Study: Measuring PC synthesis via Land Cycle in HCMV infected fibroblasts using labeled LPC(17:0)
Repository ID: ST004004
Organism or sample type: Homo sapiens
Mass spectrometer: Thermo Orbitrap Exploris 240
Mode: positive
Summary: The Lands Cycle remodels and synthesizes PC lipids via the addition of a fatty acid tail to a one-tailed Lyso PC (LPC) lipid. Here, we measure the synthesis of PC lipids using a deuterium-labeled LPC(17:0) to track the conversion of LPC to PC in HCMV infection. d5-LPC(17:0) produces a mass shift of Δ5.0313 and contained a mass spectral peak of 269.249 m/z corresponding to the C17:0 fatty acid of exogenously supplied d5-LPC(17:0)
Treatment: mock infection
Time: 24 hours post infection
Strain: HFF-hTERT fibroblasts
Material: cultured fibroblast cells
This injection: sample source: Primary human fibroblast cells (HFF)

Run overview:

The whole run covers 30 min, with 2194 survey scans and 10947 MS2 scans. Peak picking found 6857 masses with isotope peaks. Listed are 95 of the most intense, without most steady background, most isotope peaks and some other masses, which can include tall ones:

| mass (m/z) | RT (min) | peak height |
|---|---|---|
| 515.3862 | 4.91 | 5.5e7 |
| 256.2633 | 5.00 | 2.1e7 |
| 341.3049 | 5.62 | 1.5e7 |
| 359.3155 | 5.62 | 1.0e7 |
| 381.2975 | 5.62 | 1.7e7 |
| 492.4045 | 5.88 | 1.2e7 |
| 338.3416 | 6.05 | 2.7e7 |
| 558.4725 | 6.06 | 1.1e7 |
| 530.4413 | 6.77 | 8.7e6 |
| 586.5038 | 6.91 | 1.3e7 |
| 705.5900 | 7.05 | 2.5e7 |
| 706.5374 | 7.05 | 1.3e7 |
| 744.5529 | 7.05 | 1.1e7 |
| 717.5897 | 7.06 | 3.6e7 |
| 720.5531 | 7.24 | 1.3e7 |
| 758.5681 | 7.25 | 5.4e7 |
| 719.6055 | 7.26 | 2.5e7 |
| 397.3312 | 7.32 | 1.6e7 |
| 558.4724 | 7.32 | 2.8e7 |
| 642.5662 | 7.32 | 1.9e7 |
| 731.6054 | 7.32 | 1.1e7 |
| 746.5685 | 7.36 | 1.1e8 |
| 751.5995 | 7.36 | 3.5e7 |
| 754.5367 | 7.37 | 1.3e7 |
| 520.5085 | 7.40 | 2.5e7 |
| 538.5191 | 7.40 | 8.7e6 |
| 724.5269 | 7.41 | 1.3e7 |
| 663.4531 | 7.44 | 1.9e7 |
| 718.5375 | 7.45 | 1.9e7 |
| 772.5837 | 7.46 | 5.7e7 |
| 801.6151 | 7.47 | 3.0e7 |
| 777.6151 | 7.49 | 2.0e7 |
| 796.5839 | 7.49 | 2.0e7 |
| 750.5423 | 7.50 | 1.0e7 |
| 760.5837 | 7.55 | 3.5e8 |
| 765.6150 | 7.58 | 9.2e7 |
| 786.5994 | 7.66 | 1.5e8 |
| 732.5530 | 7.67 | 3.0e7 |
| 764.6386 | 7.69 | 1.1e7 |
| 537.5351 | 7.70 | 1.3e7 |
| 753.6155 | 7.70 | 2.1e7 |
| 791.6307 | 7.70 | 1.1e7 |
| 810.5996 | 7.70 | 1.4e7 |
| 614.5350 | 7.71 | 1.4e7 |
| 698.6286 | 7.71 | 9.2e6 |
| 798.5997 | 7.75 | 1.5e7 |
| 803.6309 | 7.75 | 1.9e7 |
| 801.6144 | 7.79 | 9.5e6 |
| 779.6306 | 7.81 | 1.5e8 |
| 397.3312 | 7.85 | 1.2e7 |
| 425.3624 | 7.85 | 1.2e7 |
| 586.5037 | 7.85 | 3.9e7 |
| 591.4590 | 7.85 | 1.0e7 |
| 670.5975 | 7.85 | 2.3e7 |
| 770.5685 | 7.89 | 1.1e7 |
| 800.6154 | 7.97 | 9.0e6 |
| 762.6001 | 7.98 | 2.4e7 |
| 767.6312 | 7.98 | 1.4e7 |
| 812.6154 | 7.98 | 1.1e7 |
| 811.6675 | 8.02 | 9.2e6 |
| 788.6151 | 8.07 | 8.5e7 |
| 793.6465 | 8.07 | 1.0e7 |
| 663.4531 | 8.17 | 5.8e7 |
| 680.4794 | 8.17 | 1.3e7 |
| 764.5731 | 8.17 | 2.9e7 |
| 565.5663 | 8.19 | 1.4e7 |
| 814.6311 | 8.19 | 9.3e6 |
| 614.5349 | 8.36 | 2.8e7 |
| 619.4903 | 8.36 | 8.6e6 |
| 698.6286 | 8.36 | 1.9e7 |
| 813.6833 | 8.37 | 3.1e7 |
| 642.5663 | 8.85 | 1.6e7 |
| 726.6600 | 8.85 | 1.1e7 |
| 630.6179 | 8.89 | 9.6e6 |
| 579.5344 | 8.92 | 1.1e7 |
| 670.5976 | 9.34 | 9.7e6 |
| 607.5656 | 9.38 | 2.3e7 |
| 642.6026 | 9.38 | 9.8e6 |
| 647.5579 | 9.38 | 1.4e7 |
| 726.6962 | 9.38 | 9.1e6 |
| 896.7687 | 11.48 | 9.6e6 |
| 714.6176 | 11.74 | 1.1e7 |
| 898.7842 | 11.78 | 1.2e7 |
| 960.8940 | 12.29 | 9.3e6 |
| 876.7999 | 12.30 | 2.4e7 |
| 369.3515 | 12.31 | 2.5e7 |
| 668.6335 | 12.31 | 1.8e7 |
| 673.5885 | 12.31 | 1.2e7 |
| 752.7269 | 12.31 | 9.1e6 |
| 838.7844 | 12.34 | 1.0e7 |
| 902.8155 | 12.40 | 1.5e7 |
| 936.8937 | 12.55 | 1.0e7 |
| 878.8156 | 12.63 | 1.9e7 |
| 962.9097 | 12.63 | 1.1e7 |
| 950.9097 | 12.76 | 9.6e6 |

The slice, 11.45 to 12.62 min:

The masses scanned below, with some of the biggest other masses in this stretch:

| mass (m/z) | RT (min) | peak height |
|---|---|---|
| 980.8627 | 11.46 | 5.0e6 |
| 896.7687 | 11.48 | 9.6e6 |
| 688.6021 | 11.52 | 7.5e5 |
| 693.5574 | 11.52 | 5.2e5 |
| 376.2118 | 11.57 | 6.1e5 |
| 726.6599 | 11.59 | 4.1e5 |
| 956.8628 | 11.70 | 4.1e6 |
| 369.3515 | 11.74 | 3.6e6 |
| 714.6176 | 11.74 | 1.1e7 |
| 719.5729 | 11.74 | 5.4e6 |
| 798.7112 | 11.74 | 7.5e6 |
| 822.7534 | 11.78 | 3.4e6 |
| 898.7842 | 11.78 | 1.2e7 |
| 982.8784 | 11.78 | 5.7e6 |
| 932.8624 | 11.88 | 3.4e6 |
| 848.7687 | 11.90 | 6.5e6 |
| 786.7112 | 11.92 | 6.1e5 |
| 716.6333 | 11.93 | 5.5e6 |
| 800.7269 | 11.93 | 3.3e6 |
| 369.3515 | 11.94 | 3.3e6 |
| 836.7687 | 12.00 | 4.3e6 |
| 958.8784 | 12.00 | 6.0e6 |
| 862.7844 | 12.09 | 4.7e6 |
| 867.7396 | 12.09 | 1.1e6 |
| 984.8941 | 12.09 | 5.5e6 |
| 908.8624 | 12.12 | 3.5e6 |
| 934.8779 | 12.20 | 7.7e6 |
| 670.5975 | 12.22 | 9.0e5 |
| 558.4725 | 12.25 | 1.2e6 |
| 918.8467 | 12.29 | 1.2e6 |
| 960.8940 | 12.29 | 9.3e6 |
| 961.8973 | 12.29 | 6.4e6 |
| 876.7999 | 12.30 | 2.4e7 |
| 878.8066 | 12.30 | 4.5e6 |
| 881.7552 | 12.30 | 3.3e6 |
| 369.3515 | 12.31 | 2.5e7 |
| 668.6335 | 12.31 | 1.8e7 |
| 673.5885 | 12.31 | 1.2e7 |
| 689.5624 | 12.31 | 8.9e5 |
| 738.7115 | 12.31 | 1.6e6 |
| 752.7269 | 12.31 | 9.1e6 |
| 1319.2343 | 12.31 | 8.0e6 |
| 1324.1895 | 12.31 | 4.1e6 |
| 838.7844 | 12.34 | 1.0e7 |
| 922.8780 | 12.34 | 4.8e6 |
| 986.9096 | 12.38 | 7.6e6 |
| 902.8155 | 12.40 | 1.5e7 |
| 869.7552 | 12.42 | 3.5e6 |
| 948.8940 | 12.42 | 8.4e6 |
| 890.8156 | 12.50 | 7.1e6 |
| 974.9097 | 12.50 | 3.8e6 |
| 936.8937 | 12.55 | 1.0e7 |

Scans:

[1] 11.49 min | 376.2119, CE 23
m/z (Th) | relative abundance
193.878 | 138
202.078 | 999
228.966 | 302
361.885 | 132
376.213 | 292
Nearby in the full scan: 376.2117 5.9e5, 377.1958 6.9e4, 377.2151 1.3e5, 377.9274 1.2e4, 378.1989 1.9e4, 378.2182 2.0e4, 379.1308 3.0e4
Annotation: Best ion formula, uncertain: C21H30NO5+. This scan alone may not settle the call.
Peak assignments:
  202.078: C16H10+•
  376.213: C21H30NO5+ (precursor)

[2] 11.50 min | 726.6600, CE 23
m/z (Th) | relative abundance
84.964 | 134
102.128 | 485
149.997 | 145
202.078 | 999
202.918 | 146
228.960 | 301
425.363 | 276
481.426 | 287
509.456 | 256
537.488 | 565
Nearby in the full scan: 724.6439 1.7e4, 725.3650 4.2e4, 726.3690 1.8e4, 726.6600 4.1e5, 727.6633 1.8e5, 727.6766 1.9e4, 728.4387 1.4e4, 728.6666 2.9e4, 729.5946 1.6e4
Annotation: Composition C44H88NO6+; not identified further. Class: Glycerolipids.
Peak assignments:
  425.363: C26H49O4+
  481.426: C30H57O4+
  509.456: C32H61O4+
  537.488: C34H65O4+

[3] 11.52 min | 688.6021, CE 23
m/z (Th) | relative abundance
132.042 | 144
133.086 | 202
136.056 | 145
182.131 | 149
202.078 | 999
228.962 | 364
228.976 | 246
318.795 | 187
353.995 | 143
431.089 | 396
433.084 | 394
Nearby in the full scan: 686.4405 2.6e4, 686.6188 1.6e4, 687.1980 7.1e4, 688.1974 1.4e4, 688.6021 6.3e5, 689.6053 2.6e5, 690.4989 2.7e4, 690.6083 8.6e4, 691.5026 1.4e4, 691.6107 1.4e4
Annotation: Best ion formula, uncertain: C47H78NO2+. Another ion of the same compound would help confirm this. Some main peaks are unassigned, so the spectrum may be mixed.

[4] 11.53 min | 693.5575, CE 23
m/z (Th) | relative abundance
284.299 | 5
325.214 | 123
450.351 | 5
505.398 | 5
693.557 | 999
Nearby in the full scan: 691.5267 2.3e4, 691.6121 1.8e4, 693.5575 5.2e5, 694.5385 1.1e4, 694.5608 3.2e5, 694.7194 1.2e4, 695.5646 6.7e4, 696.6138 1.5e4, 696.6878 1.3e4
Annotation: Probably CE 20:5, C47H74O2, as [M+Na]+. This scan alone may not settle the call.
Peak assignments:
  325.214: C20H30NaO2+
  693.557: C47H74NaO2+ (precursor)

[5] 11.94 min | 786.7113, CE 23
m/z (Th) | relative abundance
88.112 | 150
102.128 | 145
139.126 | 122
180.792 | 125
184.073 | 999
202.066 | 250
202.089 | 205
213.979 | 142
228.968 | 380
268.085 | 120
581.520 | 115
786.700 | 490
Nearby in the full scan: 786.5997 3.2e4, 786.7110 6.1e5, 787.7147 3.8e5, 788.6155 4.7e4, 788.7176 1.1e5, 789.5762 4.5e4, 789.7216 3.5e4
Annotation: No annotation.

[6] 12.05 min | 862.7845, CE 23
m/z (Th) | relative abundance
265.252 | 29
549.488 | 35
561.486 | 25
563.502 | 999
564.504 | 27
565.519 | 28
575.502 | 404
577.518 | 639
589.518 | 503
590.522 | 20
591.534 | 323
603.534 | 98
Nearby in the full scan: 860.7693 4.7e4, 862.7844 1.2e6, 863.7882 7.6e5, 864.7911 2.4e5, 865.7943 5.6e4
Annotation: [M+NH4]+ of TG 51:2, C54H100O6 (rule-based lipid annotation).
Peak assignments:
  563.502: C36H67O4+
  575.502: C37H67O4+
  577.518: C37H69O4+
  589.518: C38H69O4+
  591.534: C38H71O4+
  603.534: C39H71O4+

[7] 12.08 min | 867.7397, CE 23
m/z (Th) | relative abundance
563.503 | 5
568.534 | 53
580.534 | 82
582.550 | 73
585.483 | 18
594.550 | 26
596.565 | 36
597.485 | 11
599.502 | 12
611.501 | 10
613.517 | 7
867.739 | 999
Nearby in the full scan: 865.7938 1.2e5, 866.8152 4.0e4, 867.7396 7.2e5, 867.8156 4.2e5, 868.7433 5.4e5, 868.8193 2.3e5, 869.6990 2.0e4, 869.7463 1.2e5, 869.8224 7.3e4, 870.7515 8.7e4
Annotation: Elutes with scan 6, and together they fit one molecule, C54H100O6, as [M+NH4]+ there and [M+Na]+ here. So this ion is probably C54H100NaO6+.

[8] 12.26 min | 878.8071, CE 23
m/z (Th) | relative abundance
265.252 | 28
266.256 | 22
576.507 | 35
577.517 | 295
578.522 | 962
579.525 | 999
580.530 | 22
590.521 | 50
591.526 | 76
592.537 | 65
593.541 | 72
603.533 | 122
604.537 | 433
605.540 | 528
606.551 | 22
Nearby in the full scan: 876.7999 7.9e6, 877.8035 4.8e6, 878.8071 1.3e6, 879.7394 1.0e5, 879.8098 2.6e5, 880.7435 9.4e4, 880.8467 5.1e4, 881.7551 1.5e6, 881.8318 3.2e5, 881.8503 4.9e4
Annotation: Composition C55H106NO6+; not identified further. The selected precursor is its M+2 isotope peak.

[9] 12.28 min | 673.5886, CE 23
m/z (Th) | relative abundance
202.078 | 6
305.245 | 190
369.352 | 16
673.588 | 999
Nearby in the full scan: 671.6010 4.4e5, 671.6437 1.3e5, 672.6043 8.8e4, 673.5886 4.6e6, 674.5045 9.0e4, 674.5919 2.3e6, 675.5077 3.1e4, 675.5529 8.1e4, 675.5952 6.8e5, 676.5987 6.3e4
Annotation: Likely formula C45H78O2 ([M+Na]+, ion C45H78NaO2+). This scan alone may not settle the call.
Peak assignments:
  305.245: C18H34NaO2+
  369.352: C27H45+
  673.588: C45H78NaO2+ (precursor)

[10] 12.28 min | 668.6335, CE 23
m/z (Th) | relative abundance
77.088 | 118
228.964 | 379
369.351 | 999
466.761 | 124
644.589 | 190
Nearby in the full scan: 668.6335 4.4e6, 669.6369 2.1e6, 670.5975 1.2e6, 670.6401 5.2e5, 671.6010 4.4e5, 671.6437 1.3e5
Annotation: Appears at about the same time as scan 9, and together they fit one molecule, C45H78O2, as [M+Na]+ there and [M+NH4]+ here. Level 3: CE 18:1 | C45H78O2 | [M+NH4]+.
Peak assignments:
  369.351: C27H45+

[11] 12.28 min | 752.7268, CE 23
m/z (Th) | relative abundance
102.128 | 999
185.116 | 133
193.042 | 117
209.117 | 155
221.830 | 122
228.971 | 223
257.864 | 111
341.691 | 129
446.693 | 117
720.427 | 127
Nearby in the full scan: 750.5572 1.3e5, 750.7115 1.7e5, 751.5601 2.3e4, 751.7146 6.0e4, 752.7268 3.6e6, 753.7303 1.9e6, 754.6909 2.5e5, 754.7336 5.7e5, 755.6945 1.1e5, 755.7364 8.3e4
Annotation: Best ion formula, uncertain: C51H94NO2+. This scan alone may not settle the call. Some main peaks are unassigned, so the spectrum may be mixed.

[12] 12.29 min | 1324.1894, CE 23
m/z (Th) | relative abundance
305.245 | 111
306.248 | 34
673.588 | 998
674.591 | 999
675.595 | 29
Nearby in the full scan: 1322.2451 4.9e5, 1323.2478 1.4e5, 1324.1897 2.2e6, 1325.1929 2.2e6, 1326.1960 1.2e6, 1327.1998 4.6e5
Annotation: Elutes with scan 10, and the two masses fit one molecule, C45H78O2, as [M+NH4]+ there and [2M+Na]+ here. So this ion is probably C90H156NaO4+.

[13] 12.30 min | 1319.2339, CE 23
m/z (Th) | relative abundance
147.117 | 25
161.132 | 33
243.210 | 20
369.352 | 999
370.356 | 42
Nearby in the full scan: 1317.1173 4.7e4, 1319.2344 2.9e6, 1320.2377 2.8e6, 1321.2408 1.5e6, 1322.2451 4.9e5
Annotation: Elutes with scan 10, and the two masses fit one molecule, C45H78O2, as [M+NH4]+ there and [2M+NH4]+ here. A weak lead: CE 18:1, C45H78O2, [2M+NH4]+. Another ion of the same compound would help confirm this.
Peak assignments:
  369.352: C27H45+

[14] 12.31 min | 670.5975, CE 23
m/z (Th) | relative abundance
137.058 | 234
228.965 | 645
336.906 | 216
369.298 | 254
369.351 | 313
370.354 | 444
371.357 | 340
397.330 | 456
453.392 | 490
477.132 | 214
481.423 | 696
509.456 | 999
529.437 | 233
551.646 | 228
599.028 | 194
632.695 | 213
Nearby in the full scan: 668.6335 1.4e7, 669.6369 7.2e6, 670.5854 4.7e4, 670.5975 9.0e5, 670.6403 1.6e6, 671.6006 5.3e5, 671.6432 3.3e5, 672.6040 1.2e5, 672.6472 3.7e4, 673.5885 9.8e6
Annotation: Likely formula C40H76O6 ([M+NH4]+, ion C40H80NO6+). The spectrum may be mixed.

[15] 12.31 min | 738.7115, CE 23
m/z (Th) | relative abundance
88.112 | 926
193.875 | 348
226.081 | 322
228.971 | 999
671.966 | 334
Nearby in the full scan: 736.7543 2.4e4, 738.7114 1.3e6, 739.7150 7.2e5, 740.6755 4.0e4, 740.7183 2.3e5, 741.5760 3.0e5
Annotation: Best ion formula, uncertain: C50H92NO2+. Some main peaks are unassigned, so the spectrum may be mixed.

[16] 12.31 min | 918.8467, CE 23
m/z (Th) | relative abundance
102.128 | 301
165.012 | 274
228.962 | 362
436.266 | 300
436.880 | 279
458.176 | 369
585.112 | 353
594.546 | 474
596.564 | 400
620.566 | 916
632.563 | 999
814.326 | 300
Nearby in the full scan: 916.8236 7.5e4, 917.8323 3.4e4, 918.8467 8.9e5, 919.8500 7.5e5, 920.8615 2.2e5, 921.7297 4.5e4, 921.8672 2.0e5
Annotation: Composition C58H112NO6+; not identified further.

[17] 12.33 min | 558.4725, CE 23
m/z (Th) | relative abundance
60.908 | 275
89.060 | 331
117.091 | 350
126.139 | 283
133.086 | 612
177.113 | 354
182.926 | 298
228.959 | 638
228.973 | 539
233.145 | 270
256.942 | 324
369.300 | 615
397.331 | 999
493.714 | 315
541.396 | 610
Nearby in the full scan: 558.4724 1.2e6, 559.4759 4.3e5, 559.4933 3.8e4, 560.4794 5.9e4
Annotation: Composition C32H64NO6+; not identified further. This scan alone may not settle the call.

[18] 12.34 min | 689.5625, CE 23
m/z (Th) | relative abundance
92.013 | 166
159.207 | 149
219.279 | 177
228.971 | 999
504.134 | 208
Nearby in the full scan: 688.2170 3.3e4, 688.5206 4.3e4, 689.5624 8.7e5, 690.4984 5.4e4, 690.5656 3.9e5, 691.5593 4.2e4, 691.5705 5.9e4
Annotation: Comes out with scan 10, and the two masses fit one molecule, C45H78O2, as [M+NH4]+ there and [M+K]+ here. So this ion is probably C45H78KO2+.

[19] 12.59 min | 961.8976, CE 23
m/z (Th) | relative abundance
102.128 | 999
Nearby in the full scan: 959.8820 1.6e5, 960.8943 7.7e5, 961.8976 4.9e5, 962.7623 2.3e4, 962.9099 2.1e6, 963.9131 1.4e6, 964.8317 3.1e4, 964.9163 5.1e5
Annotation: Best ion formula, uncertain: C61H118NO6+. The selected precursor is its M+1 isotope peak.

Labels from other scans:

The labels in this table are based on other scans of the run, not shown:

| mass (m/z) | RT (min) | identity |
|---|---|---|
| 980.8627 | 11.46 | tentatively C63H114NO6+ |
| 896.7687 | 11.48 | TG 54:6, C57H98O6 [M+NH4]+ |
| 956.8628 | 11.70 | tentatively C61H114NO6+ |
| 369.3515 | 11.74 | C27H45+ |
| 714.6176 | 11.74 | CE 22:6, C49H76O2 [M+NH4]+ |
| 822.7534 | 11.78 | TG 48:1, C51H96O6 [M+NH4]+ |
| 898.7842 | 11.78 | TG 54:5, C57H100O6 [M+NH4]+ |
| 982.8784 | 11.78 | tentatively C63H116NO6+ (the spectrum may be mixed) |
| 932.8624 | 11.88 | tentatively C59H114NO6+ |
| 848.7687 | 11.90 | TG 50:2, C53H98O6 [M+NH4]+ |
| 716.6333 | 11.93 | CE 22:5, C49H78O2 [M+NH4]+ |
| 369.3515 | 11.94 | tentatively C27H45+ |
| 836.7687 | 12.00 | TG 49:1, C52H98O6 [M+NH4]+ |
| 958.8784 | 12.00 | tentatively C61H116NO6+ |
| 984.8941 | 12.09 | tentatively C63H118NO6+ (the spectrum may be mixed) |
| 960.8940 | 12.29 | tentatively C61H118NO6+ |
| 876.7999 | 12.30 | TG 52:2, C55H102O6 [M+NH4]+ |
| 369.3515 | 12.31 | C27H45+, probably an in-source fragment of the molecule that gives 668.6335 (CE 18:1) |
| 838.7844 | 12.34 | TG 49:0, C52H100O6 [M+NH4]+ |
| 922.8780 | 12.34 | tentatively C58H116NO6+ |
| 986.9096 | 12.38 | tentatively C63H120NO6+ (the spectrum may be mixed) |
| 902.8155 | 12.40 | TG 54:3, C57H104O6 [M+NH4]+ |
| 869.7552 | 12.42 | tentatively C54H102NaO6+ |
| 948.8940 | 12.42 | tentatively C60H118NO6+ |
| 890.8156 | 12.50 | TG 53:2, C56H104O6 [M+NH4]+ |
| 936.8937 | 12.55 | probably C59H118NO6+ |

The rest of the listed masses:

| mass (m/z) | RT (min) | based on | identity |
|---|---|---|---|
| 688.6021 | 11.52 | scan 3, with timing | probably [M+NH4]+ of the molecule that gives 693.5574 (likely CE 20:5) |
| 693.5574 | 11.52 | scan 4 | likely CE 20:5, C47H74O2 [M+Na]+ |
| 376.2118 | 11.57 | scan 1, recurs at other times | tentatively C21H30NO5+ (perhaps background, or a peak's tail) |
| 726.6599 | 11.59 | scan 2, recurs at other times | C44H88NO6+ (perhaps background, or a peak's tail) |
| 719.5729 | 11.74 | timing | probably [M+Na]+ of the molecule that gives 714.6176 (CE 22:6) |
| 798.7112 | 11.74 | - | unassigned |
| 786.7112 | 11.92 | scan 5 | unassigned |
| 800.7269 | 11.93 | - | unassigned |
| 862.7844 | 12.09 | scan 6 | TG 51:2, C54H100O6 [M+NH4]+ |
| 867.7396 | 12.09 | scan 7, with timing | probably [M+Na]+ of the molecule that gives 862.7844 (TG 51:2) |
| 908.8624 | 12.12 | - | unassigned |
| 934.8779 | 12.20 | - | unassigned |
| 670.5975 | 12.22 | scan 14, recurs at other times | probably C40H76O6 [M+NH4]+ (the spectrum may be mixed) (perhaps background, or a peak's tail) |
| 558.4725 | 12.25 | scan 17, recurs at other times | probably C32H64NO6+ (perhaps background, or a peak's tail) |
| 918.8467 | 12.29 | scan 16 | probably C58H112NO6+ |
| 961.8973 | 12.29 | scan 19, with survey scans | probably an isotope peak of 960.8940 |
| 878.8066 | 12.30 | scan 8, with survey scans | probably an isotope peak of 876.7999 |
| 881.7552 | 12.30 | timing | probably [M+Na]+ of the molecule that gives 876.7999 (TG 52:2) |
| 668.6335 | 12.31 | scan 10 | CE 18:1, C45H78O2 [M+NH4]+ |
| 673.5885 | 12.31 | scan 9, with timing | probably [M+Na]+ of the molecule that gives 668.6335 (CE 18:1) |
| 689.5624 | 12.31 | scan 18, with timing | probably [M+K]+ of the molecule that gives 668.6335 (CE 18:1) |
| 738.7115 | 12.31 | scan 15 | tentatively C50H92NO2+ (the spectrum may be mixed) |
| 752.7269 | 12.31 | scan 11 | tentatively C51H94NO2+ (the spectrum may be mixed) |
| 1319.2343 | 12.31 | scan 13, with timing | probably [2M+NH4]+ of the molecule that gives 668.6335 (CE 18:1) |
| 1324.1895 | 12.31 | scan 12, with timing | probably [2M+Na]+ of the molecule that gives 668.6335 (CE 18:1) |
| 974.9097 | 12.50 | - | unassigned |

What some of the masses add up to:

- At 11.52 min, 2 masses probably come from one molecule, likely CE 20:5 (C47H74O2): 693.5574 [M+Na]+ and 688.6021 [M+NH4]+.
- At 11.74 min, 2 masses probably come from one molecule, CE 22:6 (C49H76O2): 714.6176 [M+NH4]+ and 719.5729 [M+Na]+.
- At 12.09 min, 2 masses probably come from one molecule, TG 51:2 (C54H100O6): 862.7844 [M+NH4]+ and 867.7396 [M+Na]+.
- At 12.30 min, 2 masses probably come from one molecule, TG 52:2 (C55H102O6): 876.7999 [M+NH4]+ and 881.7552 [M+Na]+.
- At 12.31 min, 6 masses probably come from one molecule, CE 18:1 (C45H78O2): 668.6335 [M+NH4]+, 673.5885 [M+Na]+, 689.5624 [M+K]+, 1324.1895 [2M+Na]+, 1319.2343 [2M+NH4]+ and 369.3515 fragment.